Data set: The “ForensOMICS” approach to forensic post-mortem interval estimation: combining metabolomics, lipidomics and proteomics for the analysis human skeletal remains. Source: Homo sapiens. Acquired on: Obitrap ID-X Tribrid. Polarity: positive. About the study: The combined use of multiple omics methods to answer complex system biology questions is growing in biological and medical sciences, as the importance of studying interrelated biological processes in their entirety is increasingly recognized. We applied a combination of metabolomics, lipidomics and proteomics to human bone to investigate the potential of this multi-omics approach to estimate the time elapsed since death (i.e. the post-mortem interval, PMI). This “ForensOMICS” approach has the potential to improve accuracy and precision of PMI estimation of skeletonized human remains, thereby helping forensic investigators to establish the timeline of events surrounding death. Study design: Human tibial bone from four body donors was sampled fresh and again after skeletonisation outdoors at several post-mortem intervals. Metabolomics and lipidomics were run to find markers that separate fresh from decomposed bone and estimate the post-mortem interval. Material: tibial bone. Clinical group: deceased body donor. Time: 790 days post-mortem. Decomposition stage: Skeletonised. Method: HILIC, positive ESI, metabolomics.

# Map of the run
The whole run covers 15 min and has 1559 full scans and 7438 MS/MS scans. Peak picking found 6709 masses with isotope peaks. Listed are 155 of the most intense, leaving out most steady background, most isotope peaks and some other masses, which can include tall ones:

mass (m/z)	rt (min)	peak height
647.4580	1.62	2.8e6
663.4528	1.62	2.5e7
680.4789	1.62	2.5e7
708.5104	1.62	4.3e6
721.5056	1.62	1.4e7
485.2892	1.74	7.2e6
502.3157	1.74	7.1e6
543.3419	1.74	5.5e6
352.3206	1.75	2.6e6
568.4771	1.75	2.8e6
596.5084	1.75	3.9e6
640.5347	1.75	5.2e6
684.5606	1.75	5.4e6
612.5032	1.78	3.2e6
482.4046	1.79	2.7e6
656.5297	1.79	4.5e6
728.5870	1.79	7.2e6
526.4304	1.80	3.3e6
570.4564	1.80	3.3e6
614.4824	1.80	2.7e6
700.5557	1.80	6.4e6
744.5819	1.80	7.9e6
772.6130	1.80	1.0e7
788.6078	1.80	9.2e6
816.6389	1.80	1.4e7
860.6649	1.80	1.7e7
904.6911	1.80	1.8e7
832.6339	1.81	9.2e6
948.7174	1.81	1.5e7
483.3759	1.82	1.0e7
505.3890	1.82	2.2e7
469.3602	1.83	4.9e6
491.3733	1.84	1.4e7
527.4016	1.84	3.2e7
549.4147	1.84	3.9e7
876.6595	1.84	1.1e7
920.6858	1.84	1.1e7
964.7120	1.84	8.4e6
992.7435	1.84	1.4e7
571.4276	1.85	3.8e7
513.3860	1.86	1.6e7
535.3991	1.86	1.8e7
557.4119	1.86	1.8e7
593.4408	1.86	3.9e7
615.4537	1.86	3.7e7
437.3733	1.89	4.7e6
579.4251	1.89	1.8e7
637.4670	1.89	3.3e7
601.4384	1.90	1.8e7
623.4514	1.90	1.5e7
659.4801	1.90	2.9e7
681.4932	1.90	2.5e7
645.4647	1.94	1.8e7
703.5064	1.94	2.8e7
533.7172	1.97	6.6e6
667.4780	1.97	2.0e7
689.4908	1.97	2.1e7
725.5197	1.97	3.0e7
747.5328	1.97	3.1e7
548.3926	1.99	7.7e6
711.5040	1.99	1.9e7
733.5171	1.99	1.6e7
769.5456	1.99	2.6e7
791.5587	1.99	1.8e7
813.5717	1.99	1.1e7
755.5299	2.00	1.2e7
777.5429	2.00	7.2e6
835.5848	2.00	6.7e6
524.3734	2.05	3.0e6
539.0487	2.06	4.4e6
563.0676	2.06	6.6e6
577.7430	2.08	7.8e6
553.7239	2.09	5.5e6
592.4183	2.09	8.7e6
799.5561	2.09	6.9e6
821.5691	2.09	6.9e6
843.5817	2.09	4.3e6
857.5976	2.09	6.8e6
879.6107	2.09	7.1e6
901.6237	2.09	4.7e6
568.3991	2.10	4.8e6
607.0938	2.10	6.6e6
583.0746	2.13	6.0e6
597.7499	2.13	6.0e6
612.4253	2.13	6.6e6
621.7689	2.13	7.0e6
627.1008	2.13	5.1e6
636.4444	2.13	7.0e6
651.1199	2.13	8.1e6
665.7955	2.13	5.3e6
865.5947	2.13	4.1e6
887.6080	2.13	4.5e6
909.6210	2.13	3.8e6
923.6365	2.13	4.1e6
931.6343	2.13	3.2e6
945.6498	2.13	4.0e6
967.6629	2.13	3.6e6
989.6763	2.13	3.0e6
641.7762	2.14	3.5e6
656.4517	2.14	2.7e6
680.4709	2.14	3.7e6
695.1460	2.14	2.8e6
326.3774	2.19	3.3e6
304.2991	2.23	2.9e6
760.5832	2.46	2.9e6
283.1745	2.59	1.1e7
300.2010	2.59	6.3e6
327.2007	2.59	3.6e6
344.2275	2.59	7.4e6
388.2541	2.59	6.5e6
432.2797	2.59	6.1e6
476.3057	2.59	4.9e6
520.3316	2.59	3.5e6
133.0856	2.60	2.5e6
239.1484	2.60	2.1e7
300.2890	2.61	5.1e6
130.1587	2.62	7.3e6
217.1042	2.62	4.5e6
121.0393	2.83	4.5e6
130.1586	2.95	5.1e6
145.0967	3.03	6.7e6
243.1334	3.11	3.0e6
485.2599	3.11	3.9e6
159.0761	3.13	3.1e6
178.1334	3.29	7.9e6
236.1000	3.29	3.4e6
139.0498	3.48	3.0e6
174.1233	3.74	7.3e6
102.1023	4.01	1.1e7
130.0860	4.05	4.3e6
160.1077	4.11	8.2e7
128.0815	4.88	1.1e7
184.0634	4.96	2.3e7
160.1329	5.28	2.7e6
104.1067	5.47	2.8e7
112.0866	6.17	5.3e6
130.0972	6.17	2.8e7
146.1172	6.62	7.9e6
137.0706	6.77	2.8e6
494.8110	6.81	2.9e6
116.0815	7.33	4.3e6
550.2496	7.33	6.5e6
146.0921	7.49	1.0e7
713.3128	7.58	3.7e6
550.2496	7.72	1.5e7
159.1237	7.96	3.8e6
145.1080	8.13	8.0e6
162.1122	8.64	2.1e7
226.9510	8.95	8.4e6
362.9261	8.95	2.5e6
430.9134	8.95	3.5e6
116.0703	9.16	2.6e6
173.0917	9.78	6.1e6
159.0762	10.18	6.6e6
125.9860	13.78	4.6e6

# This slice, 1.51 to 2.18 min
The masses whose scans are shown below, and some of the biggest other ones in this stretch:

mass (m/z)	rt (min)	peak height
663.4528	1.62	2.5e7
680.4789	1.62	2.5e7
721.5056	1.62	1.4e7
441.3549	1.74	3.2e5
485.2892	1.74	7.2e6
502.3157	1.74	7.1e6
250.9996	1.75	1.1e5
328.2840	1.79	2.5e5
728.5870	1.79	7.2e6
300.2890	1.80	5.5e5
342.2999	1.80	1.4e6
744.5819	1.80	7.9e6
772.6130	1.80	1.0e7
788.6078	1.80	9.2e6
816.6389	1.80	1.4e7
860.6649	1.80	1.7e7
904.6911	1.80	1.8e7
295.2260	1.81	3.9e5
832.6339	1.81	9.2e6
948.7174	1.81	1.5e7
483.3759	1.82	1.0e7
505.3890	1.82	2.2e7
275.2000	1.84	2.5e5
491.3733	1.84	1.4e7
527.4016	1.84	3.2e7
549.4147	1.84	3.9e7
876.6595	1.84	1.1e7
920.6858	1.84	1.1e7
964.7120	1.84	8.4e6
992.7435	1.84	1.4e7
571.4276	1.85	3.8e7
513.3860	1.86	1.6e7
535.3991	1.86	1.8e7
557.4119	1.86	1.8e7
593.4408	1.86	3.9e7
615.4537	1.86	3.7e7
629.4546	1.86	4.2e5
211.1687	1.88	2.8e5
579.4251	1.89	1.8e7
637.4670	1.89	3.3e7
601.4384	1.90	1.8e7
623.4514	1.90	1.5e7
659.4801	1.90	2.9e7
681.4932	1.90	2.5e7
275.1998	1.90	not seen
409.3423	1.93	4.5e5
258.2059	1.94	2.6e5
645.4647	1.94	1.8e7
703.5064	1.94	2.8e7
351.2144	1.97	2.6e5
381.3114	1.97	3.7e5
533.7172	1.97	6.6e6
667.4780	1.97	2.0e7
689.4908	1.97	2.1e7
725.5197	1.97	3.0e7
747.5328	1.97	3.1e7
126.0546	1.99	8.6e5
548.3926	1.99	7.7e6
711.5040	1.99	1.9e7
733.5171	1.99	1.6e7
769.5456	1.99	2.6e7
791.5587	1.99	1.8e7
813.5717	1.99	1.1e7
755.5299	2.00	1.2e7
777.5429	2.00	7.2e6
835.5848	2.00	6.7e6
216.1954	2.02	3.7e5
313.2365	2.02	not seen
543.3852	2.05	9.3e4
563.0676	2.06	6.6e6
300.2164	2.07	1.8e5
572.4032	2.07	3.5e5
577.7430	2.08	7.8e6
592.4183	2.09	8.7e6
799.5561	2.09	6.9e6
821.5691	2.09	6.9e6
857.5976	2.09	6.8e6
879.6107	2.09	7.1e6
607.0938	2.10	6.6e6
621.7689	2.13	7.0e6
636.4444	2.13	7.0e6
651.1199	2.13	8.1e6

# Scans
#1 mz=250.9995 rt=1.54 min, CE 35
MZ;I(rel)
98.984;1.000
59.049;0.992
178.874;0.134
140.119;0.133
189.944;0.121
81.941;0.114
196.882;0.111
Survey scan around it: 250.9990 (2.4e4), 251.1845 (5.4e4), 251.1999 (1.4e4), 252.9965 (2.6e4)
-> [M+H]+ of C6H13Cl2O4P, probably Bis-(1-chloro-2-propyl) phosphate, CC(CCl)OP(=O)(O)OC(C)CCl. (p = 0.70) The spectrum may be mixed.
Chance of each structure for C6H13Cl2O4P [M+H]+: 70% Bis-(1-chloro-2-propyl) phosphate, CC(CCl)OP(=O)(O)OC(C)CCl; 30% none of these
Fragment ions: 59.049 C3H7O+ loss of C3H7Cl2O3P

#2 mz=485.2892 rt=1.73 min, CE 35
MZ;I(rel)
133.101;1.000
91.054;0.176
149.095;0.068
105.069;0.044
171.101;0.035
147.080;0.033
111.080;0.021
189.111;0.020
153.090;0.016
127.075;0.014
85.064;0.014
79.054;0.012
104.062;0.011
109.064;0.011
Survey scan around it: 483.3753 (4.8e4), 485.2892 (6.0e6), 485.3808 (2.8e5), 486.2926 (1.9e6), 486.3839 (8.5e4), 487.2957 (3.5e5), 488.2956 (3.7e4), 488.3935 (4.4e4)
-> [M+H]+ of C29H40O6; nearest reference CCCc1ccc(C2OC(C(O)CO)C3OC(c4ccc(CCC)cc4)OC(CCC)C3O2)cc1, or a close isomer.
Fragment ions: 153.090 C9H13O2+; 149.095 C10H13O+; 147.080 C10H11O+; 133.101 C10H13+; 111.080 C7H11O+; 105.069 C8H9+; 91.054 C7H7+

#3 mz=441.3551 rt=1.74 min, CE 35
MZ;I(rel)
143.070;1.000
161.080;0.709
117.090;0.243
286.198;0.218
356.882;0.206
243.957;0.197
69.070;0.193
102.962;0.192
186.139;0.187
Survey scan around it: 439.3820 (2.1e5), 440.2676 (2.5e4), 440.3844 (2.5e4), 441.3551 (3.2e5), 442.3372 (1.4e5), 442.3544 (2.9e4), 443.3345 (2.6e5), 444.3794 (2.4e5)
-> Unassigned.

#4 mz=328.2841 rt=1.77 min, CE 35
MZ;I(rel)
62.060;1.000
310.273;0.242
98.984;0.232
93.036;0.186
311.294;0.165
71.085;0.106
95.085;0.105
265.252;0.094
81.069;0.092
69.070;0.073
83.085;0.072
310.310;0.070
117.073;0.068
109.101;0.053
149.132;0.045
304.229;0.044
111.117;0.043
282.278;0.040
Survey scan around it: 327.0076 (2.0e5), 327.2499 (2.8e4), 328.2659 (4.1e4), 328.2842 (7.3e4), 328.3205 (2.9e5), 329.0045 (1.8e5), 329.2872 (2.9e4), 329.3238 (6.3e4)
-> C19H38NO3+; most likely C19H37NO3 as [M+H]+. No structure assigned. (p = 0.96). Class: Organonitrogen compounds.
Fragment ions: 310.273 C19H36NO2+ loss of H2O; 265.252 C18H33O+ loss of CH5NO2; 149.132 C11H17+; 111.117 C8H15+; 109.101 C8H13+; 95.085 C7H11+; 83.085 C6H11+; 81.069 C6H9+; 71.085 C5H11+; 69.070 C5H9+; 62.060 C2H8NO+

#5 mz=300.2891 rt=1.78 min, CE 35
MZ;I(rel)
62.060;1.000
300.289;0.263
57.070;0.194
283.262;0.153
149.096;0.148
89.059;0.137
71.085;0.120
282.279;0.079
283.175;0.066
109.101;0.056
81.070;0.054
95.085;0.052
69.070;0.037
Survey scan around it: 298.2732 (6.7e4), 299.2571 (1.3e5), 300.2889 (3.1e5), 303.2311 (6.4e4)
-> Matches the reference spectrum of Palmitoylethanolamide. Formula C18H37NO2, ion [M+H]+, structure CCCCCCCCCCCCCCCC(=O)NCCO. Lipid shorthand: NAE 16:0. Branching and double-bond position are not determined by this spectrum. Belongs to Organic acids and derivatives > Carboximidic acids and derivatives.
Fragment ions: 300.289 precursor; 283.262 C18H35O2+ loss of NH3; 282.279 C18H36NO+ loss of H2O; 109.101 C8H13+; 95.085 C7H11+; 81.070 C6H9+; 71.085 C5H11+; 69.070 C5H9+; 62.060 C2H8NO+; 57.070 C4H9+

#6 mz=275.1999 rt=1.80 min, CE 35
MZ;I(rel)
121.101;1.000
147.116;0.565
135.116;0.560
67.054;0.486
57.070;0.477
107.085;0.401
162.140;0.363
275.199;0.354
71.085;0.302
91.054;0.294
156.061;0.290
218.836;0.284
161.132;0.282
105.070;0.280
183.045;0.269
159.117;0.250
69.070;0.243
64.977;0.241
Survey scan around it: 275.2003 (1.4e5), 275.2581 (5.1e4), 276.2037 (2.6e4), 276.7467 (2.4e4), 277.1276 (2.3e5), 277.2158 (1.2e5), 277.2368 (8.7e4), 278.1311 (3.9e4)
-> Ion formula C18H27O2+; adduct and structure open. (p = 0.99).
Chance of each structure for C18H26O2 [M+H]+: 10% prop-2-ynyl 3,7,11-trimethyldodeca-2,4,10-trienoate, C#CCOC(=O)C=C(C)C=CCC(C)CCC=C(C)C; 4% CC(C=CC=C(C)C1=C(C)CCCC1(C)C)=CC(=O)O; 86% none of these
Fragment ions: 275.199 precursor; 162.140 C12H18+•; 161.132 C12H17+ loss of C6H10O2; 159.117 C12H15+ loss of C6H12O2; 147.116 C11H15+ loss of C7H12O2; 135.116 C10H15+ loss of C8H12O2; 121.101 C9H13+ loss of C9H14O2; 107.085 C8H11+ loss of C10H16O2; 105.070 C8H9+ loss of C10H18O2; 91.054 C7H7+ loss of C11H20O2; 71.085 C5H11+; 69.070 C5H9+; 67.054 C5H7+; 57.070 C4H9+

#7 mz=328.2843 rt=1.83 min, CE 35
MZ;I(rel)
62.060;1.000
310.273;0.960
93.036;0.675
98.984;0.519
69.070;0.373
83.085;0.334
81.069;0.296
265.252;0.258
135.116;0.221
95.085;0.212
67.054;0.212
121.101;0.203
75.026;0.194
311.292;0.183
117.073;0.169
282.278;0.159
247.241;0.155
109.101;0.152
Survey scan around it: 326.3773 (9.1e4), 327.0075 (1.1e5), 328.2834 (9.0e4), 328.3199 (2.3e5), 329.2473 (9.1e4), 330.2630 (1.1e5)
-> C19H38NO3+; most likely C19H37NO3 as [M+H]+. No structure assigned. (p = 0.92).
Fragment ions: 310.273 C19H36NO2+ loss of H2O; 282.278 C18H36NO+ loss of CH2O2; 265.252 C18H33O+ loss of CH5NO2; 247.241 C18H31+; 135.116 C10H15+; 121.101 C9H13+; 109.101 C8H13+; 95.085 C7H11+; 83.085 C6H11+; 81.069 C6H9+; 69.070 C5H9+; 67.054 C5H7+; 62.060 C2H8NO+

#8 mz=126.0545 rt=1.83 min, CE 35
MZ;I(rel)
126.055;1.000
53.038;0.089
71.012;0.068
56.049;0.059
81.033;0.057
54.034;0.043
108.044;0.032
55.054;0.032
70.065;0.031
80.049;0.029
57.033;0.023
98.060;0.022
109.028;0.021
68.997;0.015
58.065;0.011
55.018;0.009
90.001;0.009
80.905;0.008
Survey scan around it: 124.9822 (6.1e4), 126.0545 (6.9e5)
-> C6H8NO2+; most likely C6H7NO2 as [M+H]+. No structure assigned. (p = 0.99).
Chance of each structure for C6H7NO2 [M+H]+: 6% 2-methyl-4H-1,4-oxazepin-5-one, CC1=CNC(=O)C=CO1; 4% Cc1occc(=O)c1N (in silico); 3% Cc1c(N)occc1=O (in silico); 87% none of these
Fragment ions: 126.055 precursor; 109.028 C6H5O2+ loss of NH3; 108.044 C6H6NO+ loss of H2O; 98.060 C5H8NO+ loss of CO; 81.033 C5H5O+ loss of CH3NO; 80.049 C5H6N+ loss of CH2O2; 71.012 C3H3O2+ loss of C3H5N; 70.065 C4H8N+ loss of C2O2; 68.997 C3HO2+ loss of C3H7N; 57.033 C3H5O+ loss of C3H3NO; 56.049 C3H6N+ loss of C3H2O2; 55.054 C4H7+ loss of C2HNO2; 55.018 C3H3O+ loss of C3H5NO; 54.034 C3H4N+ loss of C3H4O2; 53.038 C4H5+ loss of C2H3NO2

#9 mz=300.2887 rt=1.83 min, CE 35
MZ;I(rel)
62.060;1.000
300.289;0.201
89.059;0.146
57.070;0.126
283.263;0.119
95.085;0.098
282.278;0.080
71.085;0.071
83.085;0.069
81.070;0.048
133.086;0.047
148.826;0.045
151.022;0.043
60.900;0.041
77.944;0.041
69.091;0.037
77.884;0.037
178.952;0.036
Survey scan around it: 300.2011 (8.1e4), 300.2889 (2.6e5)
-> Palmitoylethanolamide, C18H37NO2, [M+H]+, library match (level 2). SMILES CCCCCCCCCCCCCCCC(=O)NCCO The spectrum does not place double bonds or branches.
Fragment ions: 300.289 precursor; 283.263 C18H35O2+ loss of NH3; 282.278 C18H36NO+ loss of H2O; 95.085 C7H11+; 83.085 C6H11+; 81.070 C6H9+; 71.085 C5H11+; 62.060 C2H8NO+; 57.070 C4H9+

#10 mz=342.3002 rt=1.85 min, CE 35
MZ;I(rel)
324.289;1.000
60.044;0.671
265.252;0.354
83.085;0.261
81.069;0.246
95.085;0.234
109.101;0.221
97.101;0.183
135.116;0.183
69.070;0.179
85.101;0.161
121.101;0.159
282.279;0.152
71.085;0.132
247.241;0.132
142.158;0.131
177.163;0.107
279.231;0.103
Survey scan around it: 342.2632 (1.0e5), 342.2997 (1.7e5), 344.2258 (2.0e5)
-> C20H40NO3+; most likely C20H39NO3 as [M+H]+. No structure assigned. (p = 0.96).
Fragment ions: 324.289 C20H38NO2+ loss of H2O; 282.279 C18H36NO+ loss of C2H4O2; 279.231 C18H31O2+; 265.252 C18H33O+ loss of C2H7NO2; 247.241 C18H31+; 177.163 C13H21+; 142.158 C9H20N+; 135.116 C10H15+; 121.101 C9H13+; 109.101 C8H13+; 97.101 C7H13+; 95.085 C7H11+; 85.101 C6H13+; 83.085 C6H11+; 81.069 C6H9+; 71.085 C5H11+; 69.070 C5H9+; 60.044 C2H6NO+

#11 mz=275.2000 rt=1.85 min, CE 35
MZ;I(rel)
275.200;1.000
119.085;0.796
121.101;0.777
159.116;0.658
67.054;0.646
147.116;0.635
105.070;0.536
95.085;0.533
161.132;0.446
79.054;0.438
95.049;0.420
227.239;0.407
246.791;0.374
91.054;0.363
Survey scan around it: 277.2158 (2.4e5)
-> Ion formula C18H27O2+; adduct and structure open. (p = 1.00).
Fragment ions: 275.200 precursor; 161.132 C12H17+ loss of C6H10O2; 159.116 C12H15+ loss of C6H12O2; 147.116 C11H15+ loss of C7H12O2; 121.101 C9H13+ loss of C9H14O2; 119.085 C9H11+ loss of C9H16O2; 105.070 C8H9+ loss of C10H18O2; 95.085 C7H11+ loss of C11H16O2; 95.049 C6H7O+ loss of C12H20O; 91.054 C7H7+ loss of C11H20O2; 79.054 C6H7+ loss of C12H20O2; 67.054 C5H7+

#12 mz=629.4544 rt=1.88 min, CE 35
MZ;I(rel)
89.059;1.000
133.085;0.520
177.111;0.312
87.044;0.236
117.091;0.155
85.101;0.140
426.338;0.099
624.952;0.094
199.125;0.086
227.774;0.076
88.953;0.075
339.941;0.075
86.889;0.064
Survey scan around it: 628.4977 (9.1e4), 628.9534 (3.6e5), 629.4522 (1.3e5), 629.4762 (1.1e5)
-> Not annotated. The spectrum may be mixed.

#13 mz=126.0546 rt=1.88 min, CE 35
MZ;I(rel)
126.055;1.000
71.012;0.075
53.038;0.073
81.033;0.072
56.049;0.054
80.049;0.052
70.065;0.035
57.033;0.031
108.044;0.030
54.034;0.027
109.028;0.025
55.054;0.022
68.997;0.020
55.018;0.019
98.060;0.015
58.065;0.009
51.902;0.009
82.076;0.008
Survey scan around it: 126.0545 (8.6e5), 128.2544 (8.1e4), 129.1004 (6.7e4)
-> C6H8NO2+; most likely C6H7NO2 as [M+H]+. No structure assigned. (p = 0.99).
Chance of each structure for C6H7NO2 [M+H]+: 6% 2-methyl-4H-1,4-oxazepin-5-one, CC1=CNC(=O)C=CO1; 4% Cc1occc(=O)c1N (in silico); 3% Cc1c(N)occc1=O (in silico); 87% none of these
Fragment ions: 126.055 precursor; 109.028 C6H5O2+ loss of NH3; 108.044 C6H6NO+ loss of H2O; 98.060 C5H8NO+ loss of CO; 81.033 C5H5O+ loss of CH3NO; 80.049 C5H6N+ loss of CH2O2; 71.012 C3H3O2+ loss of C3H5N; 70.065 C4H8N+ loss of C2O2; 68.997 C3HO2+ loss of C3H7N; 57.033 C3H5O+ loss of C3H3NO; 56.049 C3H6N+ loss of C3H2O2; 55.054 C4H7+ loss of C2HNO2; 55.018 C3H3O+ loss of C3H5NO; 54.034 C3H4N+ loss of C3H4O2; 53.038 C4H5+ loss of C2H3NO2

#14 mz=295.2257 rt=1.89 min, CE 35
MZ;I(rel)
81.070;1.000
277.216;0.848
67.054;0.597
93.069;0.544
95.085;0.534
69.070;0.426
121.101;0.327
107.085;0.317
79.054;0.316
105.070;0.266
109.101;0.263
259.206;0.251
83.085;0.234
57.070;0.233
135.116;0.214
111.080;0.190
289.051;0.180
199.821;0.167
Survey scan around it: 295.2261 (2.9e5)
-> Ion formula C18H31O3+; adduct and structure open. (p = 1.00).
Fragment ions: 277.216 C18H29O2+ loss of H2O; 259.206 C18H27O+ loss of 2 H2O; 135.116 C10H15+ loss of C8H16O3; 121.101 C9H13+ loss of C9H18O3; 111.080 C7H11O+ loss of C11H20O2; 109.101 C8H13+ loss of C10H18O3; 107.085 C8H11+ loss of C10H20O3; 105.070 C8H9+ loss of C10H22O3; 95.085 C7H11+; 93.069 C7H9+; 83.085 C6H11+; 81.070 C6H9+; 79.054 C6H7+; 69.070 C5H9+; 67.054 C5H7+; 57.070 C4H9+

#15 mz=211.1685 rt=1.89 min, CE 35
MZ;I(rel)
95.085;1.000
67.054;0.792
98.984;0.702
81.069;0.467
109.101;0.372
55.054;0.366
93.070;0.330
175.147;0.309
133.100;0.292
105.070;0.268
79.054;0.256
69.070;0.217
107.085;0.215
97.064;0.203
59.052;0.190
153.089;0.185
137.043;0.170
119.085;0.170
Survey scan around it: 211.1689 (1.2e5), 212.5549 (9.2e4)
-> A weak lead: FA 13:1;O, C13H24O3, [M+H-H2O]+. (p = 0.68).
Fragment ions: 175.147 C13H19+ loss of 2 H2O; 133.100 C10H13+; 109.101 C8H13+ loss of C5H10O2; 107.085 C8H11+ loss of C5H12O2; 105.070 C8H9+; 97.064 C6H9O+ loss of C7H14O; 95.085 C7H11+ loss of C6H12O2; 93.070 C7H9+ loss of C6H14O2; 81.069 C6H9+ loss of C7H14O2; 79.054 C6H7+ loss of C7H16O2; 69.070 C5H9+ loss of C8H14O2; 67.054 C5H7+ loss of C8H16O2; 55.054 C4H7+ loss of C9H16O2

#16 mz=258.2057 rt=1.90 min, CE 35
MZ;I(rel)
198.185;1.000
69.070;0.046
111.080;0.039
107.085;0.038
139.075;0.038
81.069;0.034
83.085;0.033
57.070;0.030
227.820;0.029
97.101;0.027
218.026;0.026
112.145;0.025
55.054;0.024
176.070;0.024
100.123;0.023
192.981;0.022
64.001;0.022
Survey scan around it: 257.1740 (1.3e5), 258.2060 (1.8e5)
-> C14H28NO3+; most likely C14H27NO3 as [M+H]+. No structure assigned. (p = 0.97).
Chance of each structure for C14H27NO3 [M+H]+: 16% 12-acetamidododecanoic acid, CC(=O)NCCCCCCCCCCCC(=O)O; 84% none of these
Fragment ions: 198.185 C12H24NO+ loss of C2H4O2; 69.070 C5H9+ loss of C9H19NO3

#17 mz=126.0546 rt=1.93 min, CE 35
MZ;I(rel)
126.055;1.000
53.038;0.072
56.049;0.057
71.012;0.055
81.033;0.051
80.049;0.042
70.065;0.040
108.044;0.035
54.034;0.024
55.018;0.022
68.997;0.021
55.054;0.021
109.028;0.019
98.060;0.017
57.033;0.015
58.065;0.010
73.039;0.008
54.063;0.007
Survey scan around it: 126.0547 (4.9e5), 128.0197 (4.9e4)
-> C6H8NO2+; most likely C6H7NO2 as [M+H]+. No structure assigned. (p = 0.99).
Chance of each structure for C6H7NO2 [M+H]+: 6% 2-methyl-4H-1,4-oxazepin-5-one, CC1=CNC(=O)C=CO1; 4% Cc1occc(=O)c1N (in silico); 3% Cc1c(N)occc1=O (in silico); 87% none of these
Fragment ions: 126.055 precursor; 109.028 C6H5O2+ loss of NH3; 108.044 C6H6NO+ loss of H2O; 98.060 C5H8NO+ loss of CO; 81.033 C5H5O+ loss of CH3NO; 80.049 C5H6N+ loss of CH2O2; 71.012 C3H3O2+ loss of C3H5N; 70.065 C4H8N+ loss of C2O2; 68.997 C3HO2+ loss of C3H7N; 57.033 C3H5O+ loss of C3H3NO; 56.049 C3H6N+ loss of C3H2O2; 55.054 C4H7+ loss of C2HNO2; 55.018 C3H3O+ loss of C3H5NO; 54.034 C3H4N+ loss of C3H4O2; 53.038 C4H5+ loss of C2H3NO2

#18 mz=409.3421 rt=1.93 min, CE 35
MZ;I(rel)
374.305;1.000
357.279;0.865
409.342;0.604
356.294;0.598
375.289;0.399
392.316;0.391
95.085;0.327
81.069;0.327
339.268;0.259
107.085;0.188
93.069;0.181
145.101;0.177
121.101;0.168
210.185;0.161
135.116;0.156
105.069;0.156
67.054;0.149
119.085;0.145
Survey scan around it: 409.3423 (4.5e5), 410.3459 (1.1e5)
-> Ion formula probably C24H45N2O3+. (p = 0.81).
Fragment ions: 409.342 precursor; 392.316 C24H42NO3+ loss of NH3; 356.294 C24H38NO+ loss of 2 H2O + NH3; 210.185 C13H24NO+ loss of C11H21NO2; 145.101 C11H13+; 135.116 C10H15+; 121.101 C9H13+; 119.085 C9H11+; 107.085 C8H11+; 105.069 C8H9+; 95.085 C7H11+; 93.069 C7H9+; 81.069 C6H9+; 67.054 C5H7+

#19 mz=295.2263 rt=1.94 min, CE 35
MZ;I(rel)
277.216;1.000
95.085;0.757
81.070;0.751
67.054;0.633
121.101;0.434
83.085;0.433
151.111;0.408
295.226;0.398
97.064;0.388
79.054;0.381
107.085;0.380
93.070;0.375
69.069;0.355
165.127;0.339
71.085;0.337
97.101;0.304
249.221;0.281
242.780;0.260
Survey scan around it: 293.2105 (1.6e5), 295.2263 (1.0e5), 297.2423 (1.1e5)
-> Ion formula C18H31O3+; adduct and structure open. (p = 1.00).
Fragment ions: 295.226 precursor; 277.216 C18H29O2+ loss of H2O; 249.221 C17H29O+ loss of CH2O2; 165.127 C11H17O+ loss of C7H14O2; 151.111 C10H15O+ loss of C8H16O2; 121.101 C9H13+ loss of C9H18O3; 107.085 C8H11+ loss of C10H20O3; 97.101 C7H13+ loss of C11H18O3; 97.064 C6H9O+ loss of C12H22O2; 95.085 C7H11+; 93.070 C7H9+; 83.085 C6H11+; 81.070 C6H9+; 79.054 C6H7+; 71.085 C5H11+; 69.069 C5H9+; 67.054 C5H7+

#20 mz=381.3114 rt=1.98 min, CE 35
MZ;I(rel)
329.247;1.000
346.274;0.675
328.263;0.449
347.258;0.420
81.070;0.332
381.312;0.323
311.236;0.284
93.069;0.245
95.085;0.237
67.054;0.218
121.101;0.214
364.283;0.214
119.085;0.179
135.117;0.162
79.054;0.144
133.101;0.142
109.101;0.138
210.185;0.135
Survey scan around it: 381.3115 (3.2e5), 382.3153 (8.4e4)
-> Formula candidates: C22H41N2O3+ 0.58. If right, neutral C22H40N2O3, [M+H]+. If C22H41N2O3+: fragments: 364.283 C22H38NO3+, 346.274 C22H36NO2+, 328.263 C22H34NO+, 210.185 C13H24NO+, 135.117 C10H15+, 133.101 C10H13+, 121.101 C9H13+, 119.085 C9H11+, 109.101 C8H13+, 95.085 C7H11+, 93.069 C7H9+, 81.070 C6H9+, 79.054 C6H7+, 67.054 C5H7+. Neutral losses: NH3 to 364.283, H2O + NH3 to 346.274.

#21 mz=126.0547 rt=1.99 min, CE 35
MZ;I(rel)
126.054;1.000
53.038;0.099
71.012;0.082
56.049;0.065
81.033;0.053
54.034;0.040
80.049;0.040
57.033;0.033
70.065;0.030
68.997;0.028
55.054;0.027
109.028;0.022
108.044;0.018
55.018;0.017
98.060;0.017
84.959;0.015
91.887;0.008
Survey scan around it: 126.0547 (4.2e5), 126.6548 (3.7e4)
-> C6H8NO2+; most likely C6H7NO2 as [M+H]+. No structure assigned. (p = 0.99).
Chance of each structure for C6H7NO2 [M+H]+: 6% 2-methyl-4H-1,4-oxazepin-5-one, CC1=CNC(=O)C=CO1; 4% Cc1occc(=O)c1N (in silico); 3% Cc1c(N)occc1=O (in silico); 87% none of these
Fragment ions: 126.054 precursor; 109.028 C6H5O2+ loss of NH3; 108.044 C6H6NO+ loss of H2O; 98.060 C5H8NO+ loss of CO; 81.033 C5H5O+ loss of CH3NO; 80.049 C5H6N+ loss of CH2O2; 71.012 C3H3O2+ loss of C3H5N; 70.065 C4H8N+ loss of C2O2; 68.997 C3HO2+ loss of C3H7N; 57.033 C3H5O+ loss of C3H3NO; 56.049 C3H6N+ loss of C3H2O2; 55.054 C4H7+ loss of C2HNO2; 55.018 C3H3O+ loss of C3H5NO; 54.034 C3H4N+ loss of C3H4O2; 53.038 C4H5+ loss of C2H3NO2

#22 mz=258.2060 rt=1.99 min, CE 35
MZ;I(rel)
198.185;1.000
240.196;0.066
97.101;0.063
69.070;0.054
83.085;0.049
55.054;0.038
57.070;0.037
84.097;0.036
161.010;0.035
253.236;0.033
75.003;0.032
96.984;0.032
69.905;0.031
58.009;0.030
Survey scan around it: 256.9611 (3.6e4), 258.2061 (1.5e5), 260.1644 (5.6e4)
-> C14H28NO3+; most likely C14H27NO3 as [M+H]+. No structure assigned. (p = 0.97).
Chance of each structure for C14H27NO3 [M+H]+: 16% 12-acetamidododecanoic acid, CC(=O)NCCCCCCCCCCCC(=O)O; 84% none of these
Fragment ions: 240.196 C14H26NO2+ loss of H2O; 198.185 C12H24NO+ loss of C2H4O2; 97.101 C7H13+ loss of C7H15NO3; 83.085 C6H11+ loss of C8H17NO3; 69.070 C5H9+ loss of C9H19NO3

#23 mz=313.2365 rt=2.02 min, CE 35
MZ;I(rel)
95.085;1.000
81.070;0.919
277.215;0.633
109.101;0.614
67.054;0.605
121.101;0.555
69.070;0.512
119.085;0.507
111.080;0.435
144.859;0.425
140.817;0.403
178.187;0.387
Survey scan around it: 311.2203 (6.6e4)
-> Ion formula C18H33O4+; adduct and structure open. (p = 1.00).
Fragment ions: 277.215 C18H29O2+ loss of 2 H2O; 121.101 C9H13+ loss of C9H20O4; 119.085 C9H11+; 111.080 C7H11O+; 109.101 C8H13+; 95.085 C7H11+; 81.070 C6H9+; 69.070 C5H9+; 67.054 C5H7+

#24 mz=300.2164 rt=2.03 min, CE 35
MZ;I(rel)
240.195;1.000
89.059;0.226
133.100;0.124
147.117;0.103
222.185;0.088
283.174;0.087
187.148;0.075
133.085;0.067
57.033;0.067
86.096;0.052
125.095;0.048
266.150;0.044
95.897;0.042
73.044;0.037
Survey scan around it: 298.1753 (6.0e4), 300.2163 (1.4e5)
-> Ion formula C16H30NO4+; adduct and structure open. (p = 1.00).
Fragment ions: 240.195 C14H26NO2+ loss of C2H4O2; 222.185 C14H24NO+ loss of C2H6O3; 187.148 C14H19+; 147.117 C11H15+; 133.100 C10H13+; 125.095 C8H13O+ loss of C8H17NO3; 86.096 C5H12N+; 57.033 C3H5O+

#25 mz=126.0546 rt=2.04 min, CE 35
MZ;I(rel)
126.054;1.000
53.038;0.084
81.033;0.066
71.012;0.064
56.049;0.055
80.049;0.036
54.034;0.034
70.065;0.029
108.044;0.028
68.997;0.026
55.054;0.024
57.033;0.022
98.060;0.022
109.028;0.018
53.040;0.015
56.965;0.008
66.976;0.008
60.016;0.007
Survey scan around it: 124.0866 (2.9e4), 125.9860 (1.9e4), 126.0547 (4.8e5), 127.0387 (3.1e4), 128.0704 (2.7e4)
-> C6H8NO2+; most likely C6H7NO2 as [M+H]+. No structure assigned. (p = 0.99).
Chance of each structure for C6H7NO2 [M+H]+: 6% 2-methyl-4H-1,4-oxazepin-5-one, CC1=CNC(=O)C=CO1; 4% Cc1occc(=O)c1N (in silico); 3% Cc1c(N)occc1=O (in silico); 87% none of these
Fragment ions: 126.054 precursor; 109.028 C6H5O2+ loss of NH3; 108.044 C6H6NO+ loss of H2O; 98.060 C5H8NO+ loss of CO; 81.033 C5H5O+ loss of CH3NO; 80.049 C5H6N+ loss of CH2O2; 71.012 C3H3O2+ loss of C3H5N; 70.065 C4H8N+ loss of C2O2; 68.997 C3HO2+ loss of C3H7N; 57.033 C3H5O+ loss of C3H3NO; 56.049 C3H6N+ loss of C3H2O2; 55.054 C4H7+ loss of C2HNO2; 54.034 C3H4N+ loss of C3H4O2; 53.038 C4H5+ loss of C2H3NO2

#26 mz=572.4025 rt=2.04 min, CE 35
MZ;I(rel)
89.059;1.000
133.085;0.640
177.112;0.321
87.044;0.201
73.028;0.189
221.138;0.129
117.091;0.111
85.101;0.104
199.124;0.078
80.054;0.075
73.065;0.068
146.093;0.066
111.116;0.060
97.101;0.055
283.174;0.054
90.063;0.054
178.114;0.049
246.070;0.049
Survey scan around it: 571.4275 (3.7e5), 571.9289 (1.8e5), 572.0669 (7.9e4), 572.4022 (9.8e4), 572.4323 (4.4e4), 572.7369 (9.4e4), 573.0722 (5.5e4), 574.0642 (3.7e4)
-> Unknown. The spectrum may be mixed.

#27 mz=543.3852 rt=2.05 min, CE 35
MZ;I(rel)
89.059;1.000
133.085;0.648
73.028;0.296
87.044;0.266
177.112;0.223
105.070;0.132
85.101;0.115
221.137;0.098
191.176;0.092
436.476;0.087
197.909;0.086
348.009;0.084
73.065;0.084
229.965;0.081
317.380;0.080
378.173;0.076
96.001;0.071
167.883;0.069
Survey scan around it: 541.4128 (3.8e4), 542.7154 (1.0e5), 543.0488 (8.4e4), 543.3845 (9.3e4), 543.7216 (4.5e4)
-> Formula candidates: C28H56NaO8+ 0.46. The spectrum may be mixed.

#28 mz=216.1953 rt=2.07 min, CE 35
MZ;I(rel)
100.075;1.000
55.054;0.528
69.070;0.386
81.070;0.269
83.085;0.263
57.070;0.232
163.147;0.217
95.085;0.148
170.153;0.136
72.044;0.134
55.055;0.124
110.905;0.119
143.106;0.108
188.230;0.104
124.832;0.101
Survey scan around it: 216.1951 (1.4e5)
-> Ion formula C12H26NO2+; adduct and structure open. (p = 1.00).
Fragment ions: 170.153 C10H20NO+ loss of C2H6O; 163.147 C12H19+ loss of 2 H2O + NH3; 143.106 C8H15O2+ loss of C4H11N; 95.085 C7H11+; 83.085 C6H11+ loss of C6H15NO2; 81.070 C6H9+; 69.070 C5H9+ loss of C7H17NO2; 57.070 C4H9+ loss of C8H17NO2; 55.054 C4H7+ loss of C8H19NO2

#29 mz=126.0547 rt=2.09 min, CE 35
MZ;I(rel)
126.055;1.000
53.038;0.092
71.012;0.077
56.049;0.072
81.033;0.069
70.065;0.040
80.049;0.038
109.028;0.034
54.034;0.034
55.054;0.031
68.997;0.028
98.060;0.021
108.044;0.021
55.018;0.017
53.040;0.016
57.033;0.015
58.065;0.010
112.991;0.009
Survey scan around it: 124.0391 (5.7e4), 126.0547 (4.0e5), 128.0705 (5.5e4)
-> C6H8NO2+; most likely C6H7NO2 as [M+H]+. No structure assigned. (p = 0.99).
Chance of each structure for C6H7NO2 [M+H]+: 6% 2-methyl-4H-1,4-oxazepin-5-one, CC1=CNC(=O)C=CO1; 4% Cc1occc(=O)c1N (in silico); 3% Cc1c(N)occc1=O (in silico); 87% none of these
Fragment ions: 126.055 precursor; 109.028 C6H5O2+ loss of NH3; 108.044 C6H6NO+ loss of H2O; 98.060 C5H8NO+ loss of CO; 81.033 C5H5O+ loss of CH3NO; 80.049 C5H6N+ loss of CH2O2; 71.012 C3H3O2+ loss of C3H5N; 70.065 C4H8N+ loss of C2O2; 68.997 C3HO2+ loss of C3H7N; 57.033 C3H5O+ loss of C3H3NO; 56.049 C3H6N+ loss of C3H2O2; 55.054 C4H7+ loss of C2HNO2; 55.018 C3H3O+ loss of C3H5NO; 54.034 C3H4N+ loss of C3H4O2; 53.038 C4H5+ loss of C2H3NO2

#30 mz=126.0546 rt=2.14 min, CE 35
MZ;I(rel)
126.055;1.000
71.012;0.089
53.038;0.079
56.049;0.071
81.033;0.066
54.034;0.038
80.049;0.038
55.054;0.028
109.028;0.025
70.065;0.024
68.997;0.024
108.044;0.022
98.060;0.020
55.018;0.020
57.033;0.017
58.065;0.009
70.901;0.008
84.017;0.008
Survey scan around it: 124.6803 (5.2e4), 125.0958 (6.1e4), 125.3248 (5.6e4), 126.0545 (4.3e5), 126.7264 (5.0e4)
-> C6H8NO2+; most likely C6H7NO2 as [M+H]+. No structure assigned. (p = 0.99).
Chance of each structure for C6H7NO2 [M+H]+: 6% 2-methyl-4H-1,4-oxazepin-5-one, CC1=CNC(=O)C=CO1; 4% Cc1occc(=O)c1N (in silico); 3% Cc1c(N)occc1=O (in silico); 87% none of these
Fragment ions: 126.055 precursor; 109.028 C6H5O2+ loss of NH3; 108.044 C6H6NO+ loss of H2O; 98.060 C5H8NO+ loss of CO; 81.033 C5H5O+ loss of CH3NO; 80.049 C5H6N+ loss of CH2O2; 71.012 C3H3O2+ loss of C3H5N; 70.065 C4H8N+ loss of C2O2; 68.997 C3HO2+ loss of C3H7N; 57.033 C3H5O+ loss of C3H3NO; 56.049 C3H6N+ loss of C3H2O2; 55.054 C4H7+ loss of C2HNO2; 55.018 C3H3O+ loss of C3H5NO; 54.034 C3H4N+ loss of C3H4O2; 53.038 C4H5+ loss of C2H3NO2

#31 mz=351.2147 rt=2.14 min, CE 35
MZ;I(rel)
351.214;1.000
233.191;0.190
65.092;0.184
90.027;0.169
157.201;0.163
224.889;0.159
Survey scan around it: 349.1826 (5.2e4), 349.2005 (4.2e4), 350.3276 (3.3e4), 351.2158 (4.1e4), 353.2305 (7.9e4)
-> Ion formula C20H31O5+; adduct and structure open. This scan alone may not settle the call.

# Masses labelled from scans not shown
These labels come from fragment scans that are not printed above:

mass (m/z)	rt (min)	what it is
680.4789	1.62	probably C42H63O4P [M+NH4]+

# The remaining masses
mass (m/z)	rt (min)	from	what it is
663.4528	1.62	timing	probably [M+H]+ of the molecule that gives 680.4789 (C42H63O4P)
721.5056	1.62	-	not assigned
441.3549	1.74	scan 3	not assigned
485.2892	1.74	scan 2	tentatively CCCc1ccc(C2OC(C(O)CO)C3OC(c4ccc(CCC)cc4)OC(CCC)C3O2)cc1 or an isomer, C29H40O6 [M+H]+
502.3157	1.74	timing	probably [M+NH4]+ of the molecule that gives 485.2892 (C29H40O6)
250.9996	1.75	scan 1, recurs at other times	likely Bis-(1-chloro-2-propyl) phosphate, C6H13Cl2O4P [M+H]+ (the spectrum may be mixed), usually a lab contaminant (perhaps background, or a peak's tail)
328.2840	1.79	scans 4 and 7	probably C19H37NO3 [M+H]+
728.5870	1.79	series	probably a PEG-type polymer or detergent, one of a series 44.026 Da apart in neutral mass
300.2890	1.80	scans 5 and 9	putatively Palmitoylethanolamide or an isomer, C18H37NO2 [M+H]+
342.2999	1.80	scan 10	probably C20H39NO3 [M+H]+
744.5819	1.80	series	probably a PEG-type polymer or detergent, one of a series 44.026 Da apart in neutral mass
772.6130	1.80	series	probably a PEG-type polymer or detergent, one of a series 44.026 Da apart in neutral mass
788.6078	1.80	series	probably a PEG-type polymer or detergent, one of a series 44.026 Da apart in neutral mass
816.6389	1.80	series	probably a PEG-type polymer or detergent, one of a series 44.026 Da apart in neutral mass
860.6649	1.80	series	probably a PEG-type polymer or detergent, one of a series 44.026 Da apart in neutral mass
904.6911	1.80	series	probably a PEG-type polymer or detergent, one of a series 44.026 Da apart in neutral mass
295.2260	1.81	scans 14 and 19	C18H31O3+
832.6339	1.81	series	probably a PEG-type polymer or detergent, one of a series 44.026 Da apart in neutral mass
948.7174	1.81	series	probably a PEG-type polymer or detergent, one of a series 44.026 Da apart in neutral mass
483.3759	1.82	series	probably a PEG-type polymer or detergent, one of a series 44.026 Da apart in neutral mass
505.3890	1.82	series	probably a PEG-type polymer or detergent, one of a series 44.026 Da apart in neutral mass
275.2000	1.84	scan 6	C18H27O2+
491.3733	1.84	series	probably a PEG-type polymer or detergent, one of a series 44.026 Da apart in neutral mass
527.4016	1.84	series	probably a PEG-type polymer or detergent, one of a series 44.026 Da apart in neutral mass
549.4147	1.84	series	probably a PEG-type polymer or detergent, one of a series 44.026 Da apart in neutral mass
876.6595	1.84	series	probably a PEG-type polymer or detergent, one of a series 44.026 Da apart in neutral mass
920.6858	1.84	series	probably a PEG-type polymer or detergent, one of a series 44.026 Da apart in neutral mass
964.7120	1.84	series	probably a PEG-type polymer or detergent, one of a series 44.026 Da apart in neutral mass
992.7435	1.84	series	probably a PEG-type polymer or detergent, one of a series 44.026 Da apart in neutral mass
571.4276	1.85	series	probably a PEG-type polymer or detergent, one of a series 44.026 Da apart in neutral mass
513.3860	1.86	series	probably a PEG-type polymer or detergent, one of a series 44.026 Da apart in neutral mass
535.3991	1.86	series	probably a PEG-type polymer or detergent, one of a series 44.026 Da apart in neutral mass
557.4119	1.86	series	probably a PEG-type polymer or detergent, one of a series 44.026 Da apart in neutral mass
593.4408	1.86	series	probably a PEG-type polymer or detergent, one of a series 44.026 Da apart in neutral mass
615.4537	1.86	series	probably a PEG-type polymer or detergent, one of a series 44.026 Da apart in neutral mass
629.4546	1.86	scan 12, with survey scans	probably an isotope peak of 628.9539
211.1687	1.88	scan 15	tentatively FA 13:1;O, C13H24O3 [M+H-H2O]+
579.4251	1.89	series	probably a PEG-type polymer or detergent, one of a series 44.026 Da apart in neutral mass
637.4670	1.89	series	probably a PEG-type polymer or detergent, one of a series 44.026 Da apart in neutral mass
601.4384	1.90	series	probably a PEG-type polymer or detergent, one of a series 44.026 Da apart in neutral mass
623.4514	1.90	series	probably a PEG-type polymer or detergent, one of a series 44.026 Da apart in neutral mass
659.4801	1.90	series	probably a PEG-type polymer or detergent, one of a series 44.026 Da apart in neutral mass
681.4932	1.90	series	probably a PEG-type polymer or detergent, one of a series 44.026 Da apart in neutral mass
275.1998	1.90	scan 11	C18H27O2+ (not in the survey scan, so doubtful)
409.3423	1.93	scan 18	tentatively C24H45N2O3+
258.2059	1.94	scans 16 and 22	probably C14H27NO3 [M+H]+
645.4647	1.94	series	probably a PEG-type polymer or detergent, one of a series 44.026 Da apart in neutral mass
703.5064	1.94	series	probably a PEG-type polymer or detergent, one of a series 44.026 Da apart in neutral mass
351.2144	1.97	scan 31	probably C20H31O5+
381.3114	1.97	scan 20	not assigned
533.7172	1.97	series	probably a PEG-type polymer or detergent, one of a series 44.026 Da apart in neutral mass
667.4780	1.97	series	probably a PEG-type polymer or detergent, one of a series 44.026 Da apart in neutral mass
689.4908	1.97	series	probably a PEG-type polymer or detergent, one of a series 44.026 Da apart in neutral mass
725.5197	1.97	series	probably a PEG-type polymer or detergent, one of a series 44.026 Da apart in neutral mass
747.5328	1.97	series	probably a PEG-type polymer or detergent, one of a series 44.026 Da apart in neutral mass
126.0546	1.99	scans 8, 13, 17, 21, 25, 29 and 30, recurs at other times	probably C6H7NO2 [M+H]+ (perhaps background, or a peak's tail)
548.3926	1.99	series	probably a PEG-type polymer or detergent, one of a series 44.026 Da apart in neutral mass
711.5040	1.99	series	probably a PEG-type polymer or detergent, one of a series 44.026 Da apart in neutral mass
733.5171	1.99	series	probably a PEG-type polymer or detergent, one of a series 44.026 Da apart in neutral mass
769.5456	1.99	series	probably a PEG-type polymer or detergent, one of a series 44.026 Da apart in neutral mass
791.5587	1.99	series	probably a PEG-type polymer or detergent, one of a series 44.026 Da apart in neutral mass
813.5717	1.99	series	probably a PEG-type polymer or detergent, one of a series 44.026 Da apart in neutral mass
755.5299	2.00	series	probably a PEG-type polymer or detergent, one of a series 44.026 Da apart in neutral mass
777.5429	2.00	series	probably a PEG-type polymer or detergent, one of a series 44.026 Da apart in neutral mass
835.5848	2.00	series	probably a PEG-type polymer or detergent, one of a series 44.026 Da apart in neutral mass
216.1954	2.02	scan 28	C12H26NO2+
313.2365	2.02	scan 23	C18H33O4+ (not in the survey scan, so doubtful)
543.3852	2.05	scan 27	not assigned
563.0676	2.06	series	probably a PEG-type polymer or detergent, one of a series 44.026 Da apart in neutral mass
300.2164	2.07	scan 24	C16H30NO4+
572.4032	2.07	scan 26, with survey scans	probably an isotope peak of 572.0669
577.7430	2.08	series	probably a PEG-type polymer or detergent, one of a series 44.026 Da apart in neutral mass
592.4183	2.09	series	probably a PEG-type polymer or detergent, one of a series 44.026 Da apart in neutral mass
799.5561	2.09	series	probably a PEG-type polymer or detergent, one of a series 44.026 Da apart in neutral mass
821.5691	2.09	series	probably a PEG-type polymer or detergent, one of a series 44.026 Da apart in neutral mass
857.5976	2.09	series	probably a PEG-type polymer or detergent, one of a series 44.026 Da apart in neutral mass
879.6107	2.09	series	probably a PEG-type polymer or detergent, one of a series 44.026 Da apart in neutral mass
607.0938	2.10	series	probably a PEG-type polymer or detergent, one of a series 44.026 Da apart in neutral mass
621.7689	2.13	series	probably a PEG-type polymer or detergent, one of a series 44.026 Da apart in neutral mass
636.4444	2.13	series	probably a PEG-type polymer or detergent, one of a series 44.026 Da apart in neutral mass
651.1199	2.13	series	probably a PEG-type polymer or detergent, one of a series 44.026 Da apart in neutral mass

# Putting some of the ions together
- At 1.62 min, 2 masses probably come from one molecule, C42H63O4P: 680.4789 [M+NH4]+ and 663.4528 [M+H]+.
- At 1.74 min, 2 masses probably come from one molecule, tentatively CCCc1ccc(C2OC(C(O)CO)C3OC(c4ccc(CCC)cc4)OC(CCC)C3O2)cc1 or an isomer (C29H40O6): 485.2892 [M+H]+ and 502.3157 [M+NH4]+.